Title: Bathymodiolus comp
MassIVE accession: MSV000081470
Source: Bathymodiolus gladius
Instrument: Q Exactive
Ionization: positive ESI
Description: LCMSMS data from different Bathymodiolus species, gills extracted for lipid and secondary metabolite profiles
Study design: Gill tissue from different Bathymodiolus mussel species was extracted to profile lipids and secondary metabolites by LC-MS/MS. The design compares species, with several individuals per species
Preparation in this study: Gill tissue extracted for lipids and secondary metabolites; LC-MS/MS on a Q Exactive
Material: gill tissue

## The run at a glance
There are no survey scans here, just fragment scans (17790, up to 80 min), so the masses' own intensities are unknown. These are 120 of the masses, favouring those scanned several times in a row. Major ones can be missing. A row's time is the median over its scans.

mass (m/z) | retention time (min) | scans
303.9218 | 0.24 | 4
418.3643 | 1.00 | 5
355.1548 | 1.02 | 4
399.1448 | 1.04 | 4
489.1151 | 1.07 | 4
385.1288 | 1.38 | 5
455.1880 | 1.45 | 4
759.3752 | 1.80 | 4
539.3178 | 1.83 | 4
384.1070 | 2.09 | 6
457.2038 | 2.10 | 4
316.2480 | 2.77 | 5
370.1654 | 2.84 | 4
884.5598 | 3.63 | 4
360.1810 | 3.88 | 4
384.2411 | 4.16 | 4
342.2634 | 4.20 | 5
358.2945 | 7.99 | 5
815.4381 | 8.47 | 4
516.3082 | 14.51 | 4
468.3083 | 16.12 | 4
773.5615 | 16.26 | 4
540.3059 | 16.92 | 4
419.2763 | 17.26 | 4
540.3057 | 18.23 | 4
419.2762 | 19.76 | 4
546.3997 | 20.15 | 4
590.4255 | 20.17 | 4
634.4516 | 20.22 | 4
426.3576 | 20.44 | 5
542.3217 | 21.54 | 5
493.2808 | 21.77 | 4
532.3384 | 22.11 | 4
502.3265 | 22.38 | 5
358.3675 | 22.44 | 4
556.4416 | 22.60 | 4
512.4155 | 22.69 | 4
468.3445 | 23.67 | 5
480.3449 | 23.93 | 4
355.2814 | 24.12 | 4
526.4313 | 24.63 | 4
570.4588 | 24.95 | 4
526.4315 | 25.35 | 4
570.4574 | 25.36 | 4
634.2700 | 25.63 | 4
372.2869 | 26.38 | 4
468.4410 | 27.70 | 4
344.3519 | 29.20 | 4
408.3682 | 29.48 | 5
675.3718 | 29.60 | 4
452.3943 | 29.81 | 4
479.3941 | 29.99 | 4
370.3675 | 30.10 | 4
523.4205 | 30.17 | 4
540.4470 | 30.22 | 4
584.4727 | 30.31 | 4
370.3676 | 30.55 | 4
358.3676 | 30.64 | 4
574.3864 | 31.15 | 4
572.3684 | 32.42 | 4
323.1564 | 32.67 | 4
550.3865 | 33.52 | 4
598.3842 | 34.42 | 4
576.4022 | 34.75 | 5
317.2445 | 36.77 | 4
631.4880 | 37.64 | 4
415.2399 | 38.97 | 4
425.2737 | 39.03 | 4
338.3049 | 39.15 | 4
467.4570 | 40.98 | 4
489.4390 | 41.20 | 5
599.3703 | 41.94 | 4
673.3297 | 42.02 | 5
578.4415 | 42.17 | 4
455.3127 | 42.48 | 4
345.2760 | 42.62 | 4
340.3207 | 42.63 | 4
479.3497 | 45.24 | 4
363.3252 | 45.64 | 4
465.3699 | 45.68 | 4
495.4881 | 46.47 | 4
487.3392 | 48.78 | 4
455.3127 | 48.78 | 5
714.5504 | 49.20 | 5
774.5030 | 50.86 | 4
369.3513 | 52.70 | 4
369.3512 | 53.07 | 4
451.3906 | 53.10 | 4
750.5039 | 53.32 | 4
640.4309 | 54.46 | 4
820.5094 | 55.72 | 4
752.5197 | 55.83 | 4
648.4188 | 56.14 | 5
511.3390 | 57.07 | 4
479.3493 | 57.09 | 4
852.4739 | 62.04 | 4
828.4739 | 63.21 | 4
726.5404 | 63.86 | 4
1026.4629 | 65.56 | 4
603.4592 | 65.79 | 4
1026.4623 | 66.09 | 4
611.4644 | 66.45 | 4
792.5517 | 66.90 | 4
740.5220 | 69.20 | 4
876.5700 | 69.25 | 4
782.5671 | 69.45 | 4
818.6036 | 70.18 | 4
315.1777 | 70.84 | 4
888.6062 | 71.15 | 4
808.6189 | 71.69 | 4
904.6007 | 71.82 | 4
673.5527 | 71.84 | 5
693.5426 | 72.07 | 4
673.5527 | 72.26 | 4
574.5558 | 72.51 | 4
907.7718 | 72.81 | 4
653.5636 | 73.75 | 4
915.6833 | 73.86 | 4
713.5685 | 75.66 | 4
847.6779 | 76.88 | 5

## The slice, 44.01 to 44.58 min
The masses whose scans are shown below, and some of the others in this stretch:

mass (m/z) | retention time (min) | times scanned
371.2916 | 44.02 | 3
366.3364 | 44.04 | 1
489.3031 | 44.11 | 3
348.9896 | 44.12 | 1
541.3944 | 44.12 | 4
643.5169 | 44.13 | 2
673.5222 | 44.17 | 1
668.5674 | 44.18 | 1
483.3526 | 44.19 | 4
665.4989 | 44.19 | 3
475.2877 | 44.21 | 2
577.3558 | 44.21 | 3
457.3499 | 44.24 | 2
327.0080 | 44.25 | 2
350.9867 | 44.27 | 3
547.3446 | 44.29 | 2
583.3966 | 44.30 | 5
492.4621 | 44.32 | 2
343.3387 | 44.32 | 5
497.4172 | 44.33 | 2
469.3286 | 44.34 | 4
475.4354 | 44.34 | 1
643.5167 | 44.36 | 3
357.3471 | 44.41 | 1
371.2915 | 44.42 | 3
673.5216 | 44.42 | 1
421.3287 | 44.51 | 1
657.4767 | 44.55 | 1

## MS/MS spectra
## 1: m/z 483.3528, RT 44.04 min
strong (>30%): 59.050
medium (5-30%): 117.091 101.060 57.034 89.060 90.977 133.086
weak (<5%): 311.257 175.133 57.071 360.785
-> Likely PPG (8), CC(O)COC(C)COC(C)COC(C)COC(C)COC(C)COC(C)COC(C)CO or a close isomer (C24H50O9, [M+H]+). Estimated probability 0.80. Class: Organooxygen compounds.
Peak formulas, by exact mass:
57.034 C3H5O+
59.050 C3H7O+
89.060 C4H9O2+
101.060 C5H9O2+
117.091 C6H13O2+
133.086 C6H13O3+
Candidates for C24H50O9 [M+H]+, with the chance of each:
0.23 PPG (8), CC(O)COC(C)COC(C)COC(C)COC(C)COC(C)COC(C)COC(C)CO
0.13 CC(O)COC(C)COC(C)COC(C)COCC(C)OCC(C)OCC(C)OCC(C)O
0.64 none of these

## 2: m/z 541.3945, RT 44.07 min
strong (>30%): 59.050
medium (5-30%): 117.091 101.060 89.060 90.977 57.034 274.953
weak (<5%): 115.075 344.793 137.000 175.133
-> [M+H]+ of C27H56O10; best candidate, uncertain: PPG (9), CC(O)COC(C)COC(C)COC(C)COC(C)COC(C)COC(C)COC(C)COC(C)CO. Estimated probability 0.62.
Peak formulas, by exact mass:
57.034 C3H5O+
59.050 C3H7O+
89.060 C4H9O2+
101.060 C5H9O2+
117.091 C6H13O2+
Candidates for C27H56O10 [M+H]+, with the chance of each:
0.62 PPG (9), CC(O)COC(C)COC(C)COC(C)COC(C)COC(C)COC(C)COC(C)COC(C)CO
0.38 none of these

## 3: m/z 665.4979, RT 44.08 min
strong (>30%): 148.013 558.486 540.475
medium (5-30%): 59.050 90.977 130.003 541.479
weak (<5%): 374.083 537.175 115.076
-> Likely formula C36H71N2O5P ([M+Na]+, ion C36H71N2NaO5P+). Another ion of the same compound would help confirm this. Estimated probability 0.82.
Peak formulas, by exact mass:
59.050 C3H7O+
148.013 C2H8NNaO3P+
540.475 C34H63NNaO2+

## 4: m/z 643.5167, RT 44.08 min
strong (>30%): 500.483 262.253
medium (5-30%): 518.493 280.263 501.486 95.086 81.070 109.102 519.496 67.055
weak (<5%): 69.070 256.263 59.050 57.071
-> [M+H]+ of C36H71N2O5P; a weak lead is CCCCCCCCCC=CCCC=CC(O)C(COP(=O)(O)CCN)NC(=O)CCCCCCCCCCCCCCC or something close to it. Estimated probability 0.52. Class: Sphingolipids.
Peak formulas, by exact mass:
67.055 C5H7+
69.070 C5H9+
81.070 C6H9+
95.086 C7H11+
109.102 C8H13+
262.253 C18H32N+
500.483 C34H62NO+
518.493 C34H64NO2+
Candidates for C36H71N2O5P [M+H]+, with the chance of each:
0.38 CCCCCCCCCC=CCCC=CC(O)C(COP(=O)(O)CCN)NC(=O)CCCCCCCCCCCCCCC
0.62 none of these

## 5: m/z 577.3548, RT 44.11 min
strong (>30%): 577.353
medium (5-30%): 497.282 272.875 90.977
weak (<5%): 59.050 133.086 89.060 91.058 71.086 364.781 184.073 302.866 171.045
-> Low-mass fragments fit 133.086 C6H13O3+, 89.060 C4H9O2+, 71.086 C5H11+, 59.050 C3H7O+. Commonly read as 133.086 (polyethylene glycol unit), 89.060 (polyethylene glycol unit), though other structures fit.

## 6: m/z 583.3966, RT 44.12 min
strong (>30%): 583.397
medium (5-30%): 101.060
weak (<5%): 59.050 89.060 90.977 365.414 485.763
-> Formula candidates: C29H60O9P+, score 0.54; C34H56NaO6+, score 0.12; C31H60KO7+, score 0.10. The first would be C29H59O9P as [M+H]+. Under C29H60O9P+: peaks explained: 365.414 C26H53+, 101.060 C5H9O2+, 89.060 C4H9O2+, 59.050 C3H7O+.

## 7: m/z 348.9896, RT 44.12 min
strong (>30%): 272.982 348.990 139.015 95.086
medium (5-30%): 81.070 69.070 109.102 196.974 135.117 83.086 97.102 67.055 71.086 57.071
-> Likely Tris(1-chloro-2-propyl)phosphate, CC(CCl)OP(=O)(OC(C)CCl)OC(C)CCl or a close isomer (C9H18Cl3O4P, [M+Na]+). Estimated probability 0.76.
Peak formulas, by exact mass:
57.071 C4H9+
67.055 C5H7+
69.070 C5H9+
71.086 C5H11+
81.070 C6H9+
83.086 C6H11+
95.086 C7H11+
97.102 C7H13+
109.102 C8H13+
348.990 C9H18Cl3NaO4P+ precursor
Candidates for C9H18Cl3O4P [M+Na]+, with the chance of each:
0.29 Tris(1-chloro-2-propyl)phosphate, CC(CCl)OP(=O)(OC(C)CCl)OC(C)CCl
0.05 Tris(3-chloropropyl) phosphate, O=P(OCCCCl)(OCCCCl)OCCCCl
0.04 bis(1-chloropropan-2-yl) 2-chloropropyl phosphate, CC(Cl)COP(=O)(OC(C)CCl)OC(C)CCl
0.03 Tris(2-chloropropyl) phosphate, CC(Cl)COP(=O)(OCC(C)Cl)OCC(C)Cl
0.59 none of these

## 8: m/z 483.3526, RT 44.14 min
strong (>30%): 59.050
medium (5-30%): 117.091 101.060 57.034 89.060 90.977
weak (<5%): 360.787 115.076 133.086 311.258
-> Likely PPG (8), CC(O)COC(C)COC(C)COC(C)COC(C)COC(C)COC(C)COC(C)CO or a close isomer (C24H50O9, [M+H]+). Estimated probability 0.80.
Peak formulas, by exact mass:
57.034 C3H5O+
59.050 C3H7O+
89.060 C4H9O2+
101.060 C5H9O2+
117.091 C6H13O2+
Candidates for C24H50O9 [M+H]+, with the chance of each:
0.23 PPG (8), CC(O)COC(C)COC(C)COC(C)COC(C)COC(C)COC(C)COC(C)CO
0.13 CC(O)COC(C)COC(C)COC(C)COCC(C)OCC(C)OCC(C)OCC(C)O
0.64 none of these

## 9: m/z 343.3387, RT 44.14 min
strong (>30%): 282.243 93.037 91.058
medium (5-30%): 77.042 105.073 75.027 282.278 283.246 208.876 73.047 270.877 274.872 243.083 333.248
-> No confident match or formula.

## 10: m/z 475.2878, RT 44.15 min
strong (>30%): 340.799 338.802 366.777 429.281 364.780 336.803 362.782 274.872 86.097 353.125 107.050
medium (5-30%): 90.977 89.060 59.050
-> Low-mass fragments fit 107.050 C7H7O+, 89.060 C4H9O2+, 86.097 C5H12N+, 59.050 C3H7O+. Commonly read as 89.060 (polyethylene glycol unit), 86.097 (leucine or isoleucine immonium), though other structures fit.

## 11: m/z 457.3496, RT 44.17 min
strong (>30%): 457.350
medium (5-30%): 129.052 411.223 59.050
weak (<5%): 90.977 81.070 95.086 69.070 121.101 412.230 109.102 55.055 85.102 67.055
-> Low-mass fragments fit 121.101 C9H13+, 109.102 C8H13+, 95.086 C7H11+, 85.102 C6H13+, 81.070 C6H9+, 69.070 C5H9+, 67.055 C5H7+, 59.050 C3H7O+.

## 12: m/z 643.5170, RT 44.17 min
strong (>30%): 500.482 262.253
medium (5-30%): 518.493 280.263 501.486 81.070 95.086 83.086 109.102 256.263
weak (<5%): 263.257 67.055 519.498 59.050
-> [M+H]+ of C36H71N2O5P; a weak lead is CCCCCCCCCC=CCCC=CC(O)C(COP(=O)(O)CCN)NC(=O)CCCCCCCCCCCCCCC or something close to it. Estimated probability 0.52. Class: Sphingolipids.
Peak formulas, by exact mass:
59.050 C3H7O+
67.055 C5H7+
81.070 C6H9+
83.086 C6H11+
95.086 C7H11+
109.102 C8H13+
262.253 C18H32N+
280.263 C18H34NO+
500.482 C34H62NO+
518.493 C34H64NO2+
Candidates for C36H71N2O5P [M+H]+, with the chance of each:
0.38 CCCCCCCCCC=CCCC=CC(O)C(COP(=O)(O)CCN)NC(=O)CCCCCCCCCCCCCCC
0.62 none of these

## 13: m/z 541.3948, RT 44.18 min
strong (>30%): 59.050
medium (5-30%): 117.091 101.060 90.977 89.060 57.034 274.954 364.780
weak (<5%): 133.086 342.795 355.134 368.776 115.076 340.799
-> [M+H]+ of C27H56O10; best candidate, uncertain: PPG (9), CC(O)COC(C)COC(C)COC(C)COC(C)COC(C)COC(C)COC(C)COC(C)CO. Estimated probability 0.63.
Peak formulas, by exact mass:
57.034 C3H5O+
59.050 C3H7O+
89.060 C4H9O2+
101.060 C5H9O2+
117.091 C6H13O2+
Candidates for C27H56O10 [M+H]+, with the chance of each:
0.63 PPG (9), CC(O)COC(C)COC(C)COC(C)COC(C)COC(C)COC(C)COC(C)COC(C)CO
0.37 none of these

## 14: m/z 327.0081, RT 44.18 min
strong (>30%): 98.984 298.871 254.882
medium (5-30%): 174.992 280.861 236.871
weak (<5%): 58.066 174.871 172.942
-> Ion formula probably C9H19Cl3O4P+. Estimated probability 0.66.
Candidates for C9H18Cl3O4P [M+H]+, with the chance of each:
0.22 Tris(1-chloro-2-propyl)phosphate, CC(CCl)OP(=O)(OC(C)CCl)OC(C)CCl
0.78 none of these

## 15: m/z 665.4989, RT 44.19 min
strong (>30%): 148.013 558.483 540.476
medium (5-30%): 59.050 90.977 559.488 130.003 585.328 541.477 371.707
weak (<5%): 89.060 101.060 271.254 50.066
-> Likely formula C36H71N2O5P ([M+Na]+, ion C36H71N2NaO5P+). Another ion of the same compound would help confirm this. Estimated probability 0.82.
Peak formulas, by exact mass:
59.050 C3H7O+
101.060 C5H9O2+
148.013 C2H8NNaO3P+
540.476 C34H63NNaO2+

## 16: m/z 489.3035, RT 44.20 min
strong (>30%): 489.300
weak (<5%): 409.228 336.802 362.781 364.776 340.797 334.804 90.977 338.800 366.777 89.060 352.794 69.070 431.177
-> Low-mass fragments fit 89.060 C4H9O2+, 69.070 C5H9+. Commonly read as 89.060 (polyethylene glycol unit), though other structures fit.

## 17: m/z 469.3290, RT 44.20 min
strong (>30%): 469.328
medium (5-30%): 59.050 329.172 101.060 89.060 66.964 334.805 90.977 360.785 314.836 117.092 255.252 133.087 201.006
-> Ion formula probably C28H46NaO4+. Estimated probability 0.56.
Peak formulas, by exact mass:
59.050 C3H7O+
101.060 C5H9O2+
117.092 C6H13O2+
329.172 C18H26NaO4+
469.328 C28H46NaO4+ precursor

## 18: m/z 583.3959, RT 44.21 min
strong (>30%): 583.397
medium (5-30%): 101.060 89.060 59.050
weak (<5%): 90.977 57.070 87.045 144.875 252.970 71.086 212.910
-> Low-mass fragments fit 101.060 C5H9O2+, 89.060 C4H9O2+, 59.050 C3H7O+, 57.070 C4H9+. Commonly read as 89.060 (polyethylene glycol unit), though other structures fit. Formula candidates: C31H55N2O8+, score 0.17.

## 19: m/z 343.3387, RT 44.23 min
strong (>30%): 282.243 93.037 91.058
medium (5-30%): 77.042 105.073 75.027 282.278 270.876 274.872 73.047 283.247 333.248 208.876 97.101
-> Low-mass fragments fit 97.101 C7H13+.

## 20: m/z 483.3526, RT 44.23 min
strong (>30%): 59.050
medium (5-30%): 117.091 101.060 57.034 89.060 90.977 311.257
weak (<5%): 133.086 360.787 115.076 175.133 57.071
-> Likely PPG (8), CC(O)COC(C)COC(C)COC(C)COC(C)COC(C)COC(C)COC(C)CO or a close isomer (C24H50O9, [M+H]+). Estimated probability 0.80.
Peak formulas, by exact mass:
57.034 C3H5O+
59.050 C3H7O+
89.060 C4H9O2+
101.060 C5H9O2+
117.091 C6H13O2+
133.086 C6H13O3+
Candidates for C24H50O9 [M+H]+, with the chance of each:
0.23 PPG (8), CC(O)COC(C)COC(C)COC(C)COC(C)COC(C)COC(C)COC(C)CO
0.13 CC(O)COC(C)COC(C)COC(C)COCC(C)OCC(C)OCC(C)OCC(C)O
0.64 none of these

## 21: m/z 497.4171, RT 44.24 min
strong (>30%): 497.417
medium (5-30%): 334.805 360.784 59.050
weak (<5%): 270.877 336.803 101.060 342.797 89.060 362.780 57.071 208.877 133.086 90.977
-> Ion formula probably C28H58NaO5+. Another ion of the same compound would help confirm this.

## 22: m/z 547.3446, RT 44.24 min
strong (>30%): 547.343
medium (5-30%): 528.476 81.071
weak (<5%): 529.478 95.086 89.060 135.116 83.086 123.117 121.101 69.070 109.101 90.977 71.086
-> Low-mass fragments fit 121.101 C9H13+, 109.101 C8H13+, 95.086 C7H11+, 89.060 C4H9O2+, 83.086 C6H11+, 81.071 C6H9+, 71.086 C5H11+, 69.070 C5H9+. Commonly read as 89.060 (polyethylene glycol unit), though other structures fit.

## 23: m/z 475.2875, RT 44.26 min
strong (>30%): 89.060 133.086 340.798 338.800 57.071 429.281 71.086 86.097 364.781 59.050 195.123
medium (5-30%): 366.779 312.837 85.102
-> Low-mass fragments fit 133.086 C6H13O3+, 89.060 C4H9O2+, 86.097 C5H12N+, 85.102 C6H13+, 71.086 C5H11+, 57.071 C4H9+. Commonly read as 133.086 (polyethylene glycol unit), 89.060 (polyethylene glycol unit), 86.097 (leucine or isoleucine immonium), though other structures fit.

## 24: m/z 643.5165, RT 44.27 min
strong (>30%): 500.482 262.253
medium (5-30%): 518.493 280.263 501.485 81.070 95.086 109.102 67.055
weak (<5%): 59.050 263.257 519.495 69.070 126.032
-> [M+H]+ of C36H71N2O5P; a weak lead is CCCCCCCCCC=CCCC=CC(O)C(COP(=O)(O)CCN)NC(=O)CCCCCCCCCCCCCCC or something close to it. Estimated probability 0.52. Class: Sphingolipids.
Peak formulas, by exact mass:
59.050 C3H7O+
67.055 C5H7+
69.070 C5H9+
81.070 C6H9+
95.086 C7H11+
109.102 C8H13+
262.253 C18H32N+
500.482 C34H62NO+
518.493 C34H64NO2+
Candidates for C36H71N2O5P [M+H]+, with the chance of each:
0.38 CCCCCCCCCC=CCCC=CC(O)C(COP(=O)(O)CCN)NC(=O)CCCCCCCCCCCCCCC
0.62 none of these

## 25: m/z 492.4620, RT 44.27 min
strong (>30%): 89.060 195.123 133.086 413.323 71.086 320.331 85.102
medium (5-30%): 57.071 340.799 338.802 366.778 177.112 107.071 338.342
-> [M+NH4]+ of C28H58O5; a weak lead is 2-[2-[2-(2-icosoxyethoxy)ethoxy]ethoxy]ethanol, CCCCCCCCCCCCCCCCCCCCOCCOCCOCCOCCO or something close to it. Estimated probability 0.51.
Peak formulas, by exact mass:
57.071 C4H9+
71.086 C5H11+
85.102 C6H13+
107.071 C4H11O3+
195.123 C8H19O5+
Candidates for C28H58O5 [M+NH4]+, with the chance of each:
0.35 2-[2-[2-(2-icosoxyethoxy)ethoxy]ethoxy]ethanol, CCCCCCCCCCCCCCCCCCCCOCCOCCOCCOCCO
0.65 none of these

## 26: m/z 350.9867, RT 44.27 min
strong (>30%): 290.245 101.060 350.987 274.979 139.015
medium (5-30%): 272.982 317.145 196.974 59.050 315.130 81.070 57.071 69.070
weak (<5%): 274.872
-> Ion formula probably C9H18Cl3NaO4P+. What was isolated is the M+2 isotope of that ion.

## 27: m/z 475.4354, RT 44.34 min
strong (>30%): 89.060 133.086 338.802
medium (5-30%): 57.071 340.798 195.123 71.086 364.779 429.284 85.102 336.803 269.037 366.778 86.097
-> Comes out with scan 25, and together they fit one molecule, C28H58O5, as [M+NH4]+ there and [M+H]+ here. Without that clue: Low-mass fragments fit 133.086 C6H13O3+, 89.060 C4H9O2+, 86.097 C5H12N+, 85.102 C6H13+. Commonly read as 133.086 (polyethylene glycol unit), 89.060 (polyethylene glycol unit), 86.097 (leucine or isoleucine immonium), though other structures fit.

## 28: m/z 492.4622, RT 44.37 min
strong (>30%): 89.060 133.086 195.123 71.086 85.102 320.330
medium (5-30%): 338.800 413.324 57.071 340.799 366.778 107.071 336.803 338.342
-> [M+NH4]+ of C28H58O5; a weak lead is 2-[2-[2-(2-icosoxyethoxy)ethoxy]ethoxy]ethanol, CCCCCCCCCCCCCCCCCCCCOCCOCCOCCOCCO or something close to it. Estimated probability 0.51.
Peak formulas, by exact mass:
57.071 C4H9+
71.086 C5H11+
85.102 C6H13+
107.071 C4H11O3+
195.123 C8H19O5+
Candidates for C28H58O5 [M+NH4]+, with the chance of each:
0.35 2-[2-[2-(2-icosoxyethoxy)ethoxy]ethoxy]ethanol, CCCCCCCCCCCCCCCCCCCCOCCOCCOCCOCCO
0.65 none of these

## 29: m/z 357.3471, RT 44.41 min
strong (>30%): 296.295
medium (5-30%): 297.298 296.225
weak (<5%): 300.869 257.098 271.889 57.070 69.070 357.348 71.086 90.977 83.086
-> Ion formula probably C21H45N2O2+. Estimated probability 0.65.
Peak formulas, by exact mass:
296.295 C19H38NO+ (C2H7NO lost)
357.348 C21H45N2O2+ precursor
Candidates for C21H44N2O2 [M+H]+, with the chance of each:
0.25 3-(hexadecanoylamino)-N,N-dimethylpropan-1-amine oxide, CCCCCCCCCCCCCCCC(=O)NCCC[N+](C)(C)[O-]
0.75 none of these

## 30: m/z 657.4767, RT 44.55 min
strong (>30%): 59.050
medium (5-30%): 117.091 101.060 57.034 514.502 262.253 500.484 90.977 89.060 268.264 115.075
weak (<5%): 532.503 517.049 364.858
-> [M+H]+ of C33H68O12, probably PPG (11), CC(O)COC(C)COC(C)COC(C)COC(C)COC(C)COC(C)COC(C)COC(C)COC(C)COC(C)CO. Estimated probability 0.84. Class: Organooxygen compounds.
Peak formulas, by exact mass:
57.034 C3H5O+
59.050 C3H7O+
89.060 C4H9O2+
101.060 C5H9O2+
115.075 C6H11O2+
117.091 C6H13O2+
Candidates for C33H68O12 [M+H]+, with the chance of each:
0.84 PPG (11), CC(O)COC(C)COC(C)COC(C)COC(C)COC(C)COC(C)COC(C)COC(C)COC(C)COC(C)CO
0.16 none of these

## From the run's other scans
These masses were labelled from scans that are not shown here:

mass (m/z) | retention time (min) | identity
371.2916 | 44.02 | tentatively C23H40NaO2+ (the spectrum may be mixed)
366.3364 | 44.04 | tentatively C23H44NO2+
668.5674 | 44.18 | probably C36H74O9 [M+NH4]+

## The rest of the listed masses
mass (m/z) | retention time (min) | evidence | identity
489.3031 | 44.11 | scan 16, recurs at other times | unknown (perhaps background, or a peak's tail)
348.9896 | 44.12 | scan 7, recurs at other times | likely Tris(1-chloro-2-propyl)phosphate or an isomer, C9H18Cl3O4P [M+Na]+, usually a lab contaminant (perhaps background, or a peak's tail)
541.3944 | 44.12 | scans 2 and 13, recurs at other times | tentatively PPG (9), C27H56O10 [M+H]+, usually a lab contaminant (perhaps background, or a peak's tail)
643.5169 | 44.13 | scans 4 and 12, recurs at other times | tentatively CCCCCCCCCC=CCCC=CC(O)C(COP(=O)(O)CCN)NC(=O)CCCCCCCCCCCCCCC or an isomer, C36H71N2O5P [M+H]+ (perhaps background, or a peak's tail)
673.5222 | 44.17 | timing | probably [M+Na]+ of the molecule that gives 668.5674 (C36H74O9)
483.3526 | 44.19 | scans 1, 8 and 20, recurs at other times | likely PPG (8) or an isomer, C24H50O9 [M+H]+, usually a lab contaminant (perhaps background, or a peak's tail)
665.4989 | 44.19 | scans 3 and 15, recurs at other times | probably C36H71N2O5P [M+Na]+ (perhaps background, or a peak's tail)
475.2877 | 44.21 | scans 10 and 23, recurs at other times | unknown (perhaps background, or a peak's tail)
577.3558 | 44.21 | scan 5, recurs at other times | unknown (perhaps background, or a peak's tail)
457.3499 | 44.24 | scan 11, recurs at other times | unknown (perhaps background, or a peak's tail)
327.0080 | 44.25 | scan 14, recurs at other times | tentatively C9H19Cl3O4P+ (perhaps background, or a peak's tail)
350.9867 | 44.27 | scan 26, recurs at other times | perhaps an isotope peak of C9H18Cl3NaO4P+ (perhaps background, or a peak's tail)
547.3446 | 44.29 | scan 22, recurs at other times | unknown (perhaps background, or a peak's tail)
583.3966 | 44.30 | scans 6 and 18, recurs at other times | unknown (perhaps background, or a peak's tail)
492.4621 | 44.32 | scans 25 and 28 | tentatively 2-[2-[2-(2-icosoxyethoxy)ethoxy]ethoxy]ethanol or an isomer, C28H58O5 [M+NH4]+, usually a lab contaminant
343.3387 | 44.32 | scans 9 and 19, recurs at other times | unknown (perhaps background, or a peak's tail)
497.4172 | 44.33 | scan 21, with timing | probably [M+Na]+ of the molecule that gives 492.4621 (C28H58O5), usually a lab contaminant
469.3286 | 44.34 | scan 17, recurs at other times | tentatively C28H46NaO4+ (perhaps background, or a peak's tail)
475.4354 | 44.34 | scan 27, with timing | probably [M+H]+ of the molecule that gives 492.4621 (C28H58O5), usually a lab contaminant
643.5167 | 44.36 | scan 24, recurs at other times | tentatively CCCCCCCCCC=CCCC=CC(O)C(COP(=O)(O)CCN)NC(=O)CCCCCCCCCCCCCCC or an isomer, C36H71N2O5P [M+H]+ (perhaps background, or a peak's tail)
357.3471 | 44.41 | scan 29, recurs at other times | tentatively C21H45N2O2+ (perhaps background, or a peak's tail)
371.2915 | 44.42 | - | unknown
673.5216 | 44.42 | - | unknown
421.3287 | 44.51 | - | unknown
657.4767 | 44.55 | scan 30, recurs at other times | likely PPG (11), C33H68O12 [M+H]+, usually a lab contaminant (perhaps background, or a peak's tail)

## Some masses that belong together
- At 44.18 min, 2 masses probably come from one molecule, C36H74O9: 668.5674 [M+NH4]+ and 673.5222 [M+Na]+.
- At 44.32 min, 3 masses probably come from one molecule, tentatively 2-[2-[2-(2-icosoxyethoxy)ethoxy]ethoxy]ethanol or an isomer (C28H58O5), usually a lab contaminant: 492.4621 [M+NH4]+, 475.4354 [M+H]+ and 497.4172 [M+Na]+.